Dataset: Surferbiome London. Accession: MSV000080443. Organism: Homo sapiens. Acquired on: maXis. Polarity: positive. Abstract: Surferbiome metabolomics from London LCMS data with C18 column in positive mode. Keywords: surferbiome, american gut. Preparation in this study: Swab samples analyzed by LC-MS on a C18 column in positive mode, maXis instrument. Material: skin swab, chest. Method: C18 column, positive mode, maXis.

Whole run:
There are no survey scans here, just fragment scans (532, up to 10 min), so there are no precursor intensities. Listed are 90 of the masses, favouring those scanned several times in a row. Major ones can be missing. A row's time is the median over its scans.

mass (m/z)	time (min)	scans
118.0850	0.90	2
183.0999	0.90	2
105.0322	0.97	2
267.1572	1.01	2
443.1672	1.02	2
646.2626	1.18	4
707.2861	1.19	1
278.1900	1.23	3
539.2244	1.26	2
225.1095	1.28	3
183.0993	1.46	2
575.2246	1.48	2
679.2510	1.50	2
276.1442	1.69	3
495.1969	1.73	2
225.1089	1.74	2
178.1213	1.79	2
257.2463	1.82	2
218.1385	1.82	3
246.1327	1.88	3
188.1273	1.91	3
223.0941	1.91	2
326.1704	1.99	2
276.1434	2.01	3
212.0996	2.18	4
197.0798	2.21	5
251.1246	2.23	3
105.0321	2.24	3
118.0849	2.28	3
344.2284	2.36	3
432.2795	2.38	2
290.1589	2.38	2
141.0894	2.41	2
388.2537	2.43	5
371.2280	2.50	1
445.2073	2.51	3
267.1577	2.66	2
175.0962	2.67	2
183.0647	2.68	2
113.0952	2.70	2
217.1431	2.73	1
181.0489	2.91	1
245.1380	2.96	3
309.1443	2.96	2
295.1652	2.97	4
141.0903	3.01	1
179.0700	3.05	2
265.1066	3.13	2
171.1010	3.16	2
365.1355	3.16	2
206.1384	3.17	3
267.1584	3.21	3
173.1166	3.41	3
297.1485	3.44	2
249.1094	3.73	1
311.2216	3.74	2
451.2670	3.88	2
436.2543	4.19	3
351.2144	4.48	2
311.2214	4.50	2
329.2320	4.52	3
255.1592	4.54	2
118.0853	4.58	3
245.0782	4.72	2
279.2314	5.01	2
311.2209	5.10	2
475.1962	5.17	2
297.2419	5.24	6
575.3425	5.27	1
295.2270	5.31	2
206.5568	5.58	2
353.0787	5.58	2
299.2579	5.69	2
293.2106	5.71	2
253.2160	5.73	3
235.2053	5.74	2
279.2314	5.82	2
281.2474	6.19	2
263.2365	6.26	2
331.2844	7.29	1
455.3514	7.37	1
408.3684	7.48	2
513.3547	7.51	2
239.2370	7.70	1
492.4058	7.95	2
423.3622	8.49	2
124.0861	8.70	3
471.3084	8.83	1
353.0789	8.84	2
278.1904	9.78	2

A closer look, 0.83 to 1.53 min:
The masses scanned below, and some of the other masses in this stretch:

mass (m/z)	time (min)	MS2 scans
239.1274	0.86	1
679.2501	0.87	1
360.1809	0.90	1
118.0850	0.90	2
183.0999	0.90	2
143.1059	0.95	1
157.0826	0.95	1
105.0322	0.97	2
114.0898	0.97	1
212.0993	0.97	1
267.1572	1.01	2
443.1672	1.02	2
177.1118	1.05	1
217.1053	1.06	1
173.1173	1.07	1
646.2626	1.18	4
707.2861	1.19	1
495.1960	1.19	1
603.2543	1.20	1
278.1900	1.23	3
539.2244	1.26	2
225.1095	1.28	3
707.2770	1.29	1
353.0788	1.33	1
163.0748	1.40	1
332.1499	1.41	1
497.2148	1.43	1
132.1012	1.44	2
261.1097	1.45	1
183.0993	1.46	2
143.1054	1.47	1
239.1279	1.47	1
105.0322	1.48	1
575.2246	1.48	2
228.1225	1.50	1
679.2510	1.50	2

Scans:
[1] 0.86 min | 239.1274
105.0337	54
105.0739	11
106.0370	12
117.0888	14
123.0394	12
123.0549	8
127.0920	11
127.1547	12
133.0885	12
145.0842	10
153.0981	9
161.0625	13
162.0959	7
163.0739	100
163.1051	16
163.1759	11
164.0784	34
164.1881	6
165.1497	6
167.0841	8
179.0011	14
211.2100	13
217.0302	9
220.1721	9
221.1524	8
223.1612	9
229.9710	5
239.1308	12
C13H19O4+; most likely C13H18O4 as [M+H]+. No structure assigned. Much of the strong signal is not assigned to this ion.

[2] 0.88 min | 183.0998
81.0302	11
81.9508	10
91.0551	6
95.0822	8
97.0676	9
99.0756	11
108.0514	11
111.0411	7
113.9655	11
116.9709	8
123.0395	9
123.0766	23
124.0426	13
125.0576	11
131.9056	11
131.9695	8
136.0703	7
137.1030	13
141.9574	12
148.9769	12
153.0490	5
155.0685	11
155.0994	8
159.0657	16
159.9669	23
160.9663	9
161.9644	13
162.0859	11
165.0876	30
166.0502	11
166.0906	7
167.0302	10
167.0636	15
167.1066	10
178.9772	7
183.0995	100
Tentative composition C6H11N6O+. A better scan would help confirm this. Much of the strong signal is not assigned to this ion.

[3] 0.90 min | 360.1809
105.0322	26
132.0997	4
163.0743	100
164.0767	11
Composition C20H26NO5+; not identified further. A better scan would help confirm this. Confidence 0.96.
Fragment ions: m/z 105.0322 C7H5O+; m/z 163.0743 C10H11O2+

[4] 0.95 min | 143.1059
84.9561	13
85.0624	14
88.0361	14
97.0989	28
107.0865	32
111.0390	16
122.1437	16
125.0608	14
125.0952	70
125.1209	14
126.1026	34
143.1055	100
Composition C8H15O2+; not identified further. A better scan would help confirm this.

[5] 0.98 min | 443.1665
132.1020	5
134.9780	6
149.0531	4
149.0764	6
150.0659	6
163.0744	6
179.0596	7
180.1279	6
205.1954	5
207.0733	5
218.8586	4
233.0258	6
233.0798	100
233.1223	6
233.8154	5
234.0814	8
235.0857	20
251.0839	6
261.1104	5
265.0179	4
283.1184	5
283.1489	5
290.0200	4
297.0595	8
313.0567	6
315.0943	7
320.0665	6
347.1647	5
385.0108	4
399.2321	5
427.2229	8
Tentative composition C22H28NaO8+. A better scan would help confirm this. Confidence 0.83.
Fragment ions: m/z 163.0744 C10H11O2+; m/z 205.1954 C15H25+; m/z 233.0258 C6H10NaO8+; m/z 233.0798 C13H13O4+; m/z 261.1104 C15H17O4+; m/z 297.0595 C13H13O8+

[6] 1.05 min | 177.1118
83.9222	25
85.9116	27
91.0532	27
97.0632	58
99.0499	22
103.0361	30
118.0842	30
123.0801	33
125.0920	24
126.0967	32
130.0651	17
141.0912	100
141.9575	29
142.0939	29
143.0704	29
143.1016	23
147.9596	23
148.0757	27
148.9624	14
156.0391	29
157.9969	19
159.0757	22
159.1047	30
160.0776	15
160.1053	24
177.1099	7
Composition C8H17O4+; not identified further. Much of the strong signal is not assigned to this ion.

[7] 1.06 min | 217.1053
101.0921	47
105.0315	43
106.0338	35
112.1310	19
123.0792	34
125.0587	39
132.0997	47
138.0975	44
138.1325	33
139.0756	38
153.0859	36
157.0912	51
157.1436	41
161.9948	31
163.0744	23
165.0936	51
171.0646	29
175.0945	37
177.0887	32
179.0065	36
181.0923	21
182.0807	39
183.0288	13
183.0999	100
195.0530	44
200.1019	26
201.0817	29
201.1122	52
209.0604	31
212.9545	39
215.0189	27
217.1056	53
Losses from the precursor: C2H2O to 175.0945.

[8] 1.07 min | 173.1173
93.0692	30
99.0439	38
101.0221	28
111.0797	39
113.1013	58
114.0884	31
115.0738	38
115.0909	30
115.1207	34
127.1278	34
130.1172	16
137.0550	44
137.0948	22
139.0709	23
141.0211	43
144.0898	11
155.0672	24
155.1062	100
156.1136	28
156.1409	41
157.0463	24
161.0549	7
Composition C9H17O3+; not identified further. Much of the strong signal is not assigned to this ion.

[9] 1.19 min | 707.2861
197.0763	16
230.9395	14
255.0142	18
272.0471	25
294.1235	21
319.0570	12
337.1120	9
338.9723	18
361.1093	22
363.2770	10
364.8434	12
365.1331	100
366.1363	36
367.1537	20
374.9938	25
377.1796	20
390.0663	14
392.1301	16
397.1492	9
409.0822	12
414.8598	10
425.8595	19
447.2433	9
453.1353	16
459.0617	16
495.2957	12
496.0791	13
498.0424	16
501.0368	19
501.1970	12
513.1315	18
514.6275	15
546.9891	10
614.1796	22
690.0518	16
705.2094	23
Unknown.

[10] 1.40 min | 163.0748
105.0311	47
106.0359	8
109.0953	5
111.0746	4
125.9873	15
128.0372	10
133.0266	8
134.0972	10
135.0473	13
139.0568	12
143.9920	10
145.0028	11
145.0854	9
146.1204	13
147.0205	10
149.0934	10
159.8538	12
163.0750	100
Composition C10H11O2+; not identified further. A better scan would help confirm this. Much of the strong signal is not assigned to this ion.

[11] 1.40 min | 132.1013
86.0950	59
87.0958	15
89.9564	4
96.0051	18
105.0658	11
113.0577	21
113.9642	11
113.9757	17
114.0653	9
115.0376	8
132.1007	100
Tentative composition C6H14NO2+. A better scan would help confirm this.

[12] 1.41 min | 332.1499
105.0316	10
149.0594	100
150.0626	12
Tentative composition C18H22NO5+. This ion alone may not settle the call. Confidence 0.82.
Fragment ions: m/z 149.0594 C9H9O2+

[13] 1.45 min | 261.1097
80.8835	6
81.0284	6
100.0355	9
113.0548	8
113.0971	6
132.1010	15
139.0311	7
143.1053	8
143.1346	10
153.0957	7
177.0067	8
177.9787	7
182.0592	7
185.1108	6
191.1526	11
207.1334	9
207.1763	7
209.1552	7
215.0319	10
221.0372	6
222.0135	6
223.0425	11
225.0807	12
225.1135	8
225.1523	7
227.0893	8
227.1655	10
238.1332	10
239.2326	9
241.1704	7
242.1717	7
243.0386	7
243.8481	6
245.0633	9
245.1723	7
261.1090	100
Composition C13H18NaO4+; not identified further. This ion alone may not settle the call.

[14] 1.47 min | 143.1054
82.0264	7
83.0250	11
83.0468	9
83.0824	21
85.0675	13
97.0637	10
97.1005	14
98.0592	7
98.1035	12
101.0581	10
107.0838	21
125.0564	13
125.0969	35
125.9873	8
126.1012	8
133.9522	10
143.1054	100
Losses from the precursor: 2 H2O to 107.0838, C3H6 to 101.0581, CH2O2 to 97.1005, C2H6O to 97.0637. Low-mass fragments fit 97.1005 C7H13+.

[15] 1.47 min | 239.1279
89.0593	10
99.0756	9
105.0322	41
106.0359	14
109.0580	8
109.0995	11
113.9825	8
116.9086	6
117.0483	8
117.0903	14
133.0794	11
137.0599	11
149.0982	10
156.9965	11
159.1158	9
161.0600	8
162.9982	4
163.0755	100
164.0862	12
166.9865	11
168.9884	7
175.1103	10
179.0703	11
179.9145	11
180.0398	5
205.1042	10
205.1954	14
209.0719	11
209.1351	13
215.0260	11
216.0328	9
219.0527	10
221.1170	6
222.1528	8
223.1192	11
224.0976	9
C13H19O4+; most likely C13H18O4 as [M+H]+. No structure assigned. Confidence 0.83.
Fragment ions: m/z 89.0593 C4H9O2+; m/z 105.0322 C7H5O+; m/z 117.0903 C6H13O2+; m/z 137.0599 C8H9O2+; m/z 159.1158 C12H15+ (CH4O4 lost); m/z 161.0600 C10H9O2+; m/z 163.0755 C10H11O2+ (C3H8O2 lost); m/z 175.1103 C12H15O+ (CH2O2 + H2O lost); m/z 179.0703 C10H11O3+ (C3H8O lost); m/z 221.1170 C13H17O3+ (H2O lost)
Chance of each structure for C13H18O4 [M+H]+: 38% 1-(2-hydroxypropoxy)propan-2-yl benzoate, CC(O)COCC(C)OC(=O)c1ccccc1; 7% 1-(1-hydroxypropan-2-yloxy)propan-2-yl benzoate, CC(CO)OCC(C)OC(=O)c1ccccc1; 55% none of these

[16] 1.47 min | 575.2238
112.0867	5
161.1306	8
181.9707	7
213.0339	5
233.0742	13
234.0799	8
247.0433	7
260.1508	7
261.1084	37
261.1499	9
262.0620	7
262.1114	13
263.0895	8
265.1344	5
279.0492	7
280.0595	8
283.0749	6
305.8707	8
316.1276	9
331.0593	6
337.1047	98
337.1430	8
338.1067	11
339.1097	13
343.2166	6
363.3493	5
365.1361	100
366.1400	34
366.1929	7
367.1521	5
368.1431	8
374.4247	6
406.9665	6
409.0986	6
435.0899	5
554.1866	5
C31H36NaO9+; most likely C31H36O9 as [M+Na]+. No structure assigned. Confidence 0.74.
Fragment ions: m/z 247.0433 C9H11O8+; m/z 261.1084 C13H18NaO4+; m/z 279.0492 C13H11O7+; m/z 283.0749 C20H11O2+; m/z 331.0593 C20H11O5+; m/z 337.1430 C21H21O4+

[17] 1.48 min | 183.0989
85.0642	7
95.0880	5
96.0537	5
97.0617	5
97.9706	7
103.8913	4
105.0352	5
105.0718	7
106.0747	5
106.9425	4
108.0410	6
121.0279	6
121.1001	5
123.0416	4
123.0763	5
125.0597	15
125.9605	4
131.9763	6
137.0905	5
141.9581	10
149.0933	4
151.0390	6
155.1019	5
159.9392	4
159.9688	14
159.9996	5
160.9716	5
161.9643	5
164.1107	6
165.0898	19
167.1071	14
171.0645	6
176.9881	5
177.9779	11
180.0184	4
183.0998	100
Losses from the precursor: C2H4O2 to 123.0763. Low-mass fragments fit 125.0597 C7H9O2+, 121.1001 C9H13+.

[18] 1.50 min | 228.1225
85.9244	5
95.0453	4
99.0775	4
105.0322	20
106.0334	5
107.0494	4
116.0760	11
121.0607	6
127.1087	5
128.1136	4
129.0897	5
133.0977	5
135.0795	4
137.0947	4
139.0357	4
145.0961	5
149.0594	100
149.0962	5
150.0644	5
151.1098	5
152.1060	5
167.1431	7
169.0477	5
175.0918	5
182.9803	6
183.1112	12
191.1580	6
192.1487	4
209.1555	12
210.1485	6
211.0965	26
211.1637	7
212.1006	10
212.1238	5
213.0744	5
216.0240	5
Tentative composition C11H18NO4+. Confidence 0.80.
Fragment ions: m/z 105.0322 C7H5O+; m/z 107.0494 C7H7O+; m/z 129.0897 C7H13O2+ (C4H5NO2 lost); m/z 135.0795 C9H11O+ (C2H7NO3 lost); m/z 137.0947 C9H13O+ (C2H5NO3 lost); m/z 149.0594 C9H9O2+; m/z 149.0962 C10H13O+ (CH5NO3 lost); m/z 152.1060 C9H14NO+ (C2H4O3 lost); m/z 211.0965 C11H15O4+ (NH3 lost)

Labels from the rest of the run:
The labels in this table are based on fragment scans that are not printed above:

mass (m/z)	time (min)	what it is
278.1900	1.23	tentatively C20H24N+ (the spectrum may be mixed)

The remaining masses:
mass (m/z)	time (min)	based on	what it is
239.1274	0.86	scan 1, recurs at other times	probably C13H18O4 [M+H]+ (the spectrum may be mixed) (perhaps background, or a peak's tail)
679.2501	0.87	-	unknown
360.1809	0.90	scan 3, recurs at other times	probably C20H26NO5+ (perhaps background, or a peak's tail)
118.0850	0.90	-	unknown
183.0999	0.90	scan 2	tentatively C6H11N6O+ (the spectrum may be mixed)
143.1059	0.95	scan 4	probably C8H15O2+
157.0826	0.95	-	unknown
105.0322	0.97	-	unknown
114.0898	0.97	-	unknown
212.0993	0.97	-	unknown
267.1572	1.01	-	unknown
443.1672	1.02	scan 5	tentatively C22H28NaO8+
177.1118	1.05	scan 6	probably C8H17O4+ (the spectrum may be mixed)
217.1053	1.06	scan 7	unknown
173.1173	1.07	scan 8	probably C9H17O3+ (the spectrum may be mixed)
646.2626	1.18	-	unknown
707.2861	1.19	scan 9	unknown
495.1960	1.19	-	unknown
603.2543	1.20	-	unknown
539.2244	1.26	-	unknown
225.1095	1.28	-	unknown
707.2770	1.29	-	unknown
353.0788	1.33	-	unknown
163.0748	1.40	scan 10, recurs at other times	probably C10H11O2+ (the spectrum may be mixed) (perhaps background, or a peak's tail)
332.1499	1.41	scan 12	tentatively C18H22NO5+
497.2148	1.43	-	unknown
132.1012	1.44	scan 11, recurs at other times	tentatively C6H14NO2+ (perhaps background, or a peak's tail)
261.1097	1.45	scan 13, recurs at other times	probably C13H18NaO4+ (perhaps background, or a peak's tail)
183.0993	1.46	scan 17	unknown
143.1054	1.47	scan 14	unknown
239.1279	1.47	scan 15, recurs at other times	probably C13H18O4 [M+H]+ (perhaps background, or a peak's tail)
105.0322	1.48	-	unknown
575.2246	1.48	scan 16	probably C31H36O9 [M+Na]+
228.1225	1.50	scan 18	tentatively C11H18NO4+
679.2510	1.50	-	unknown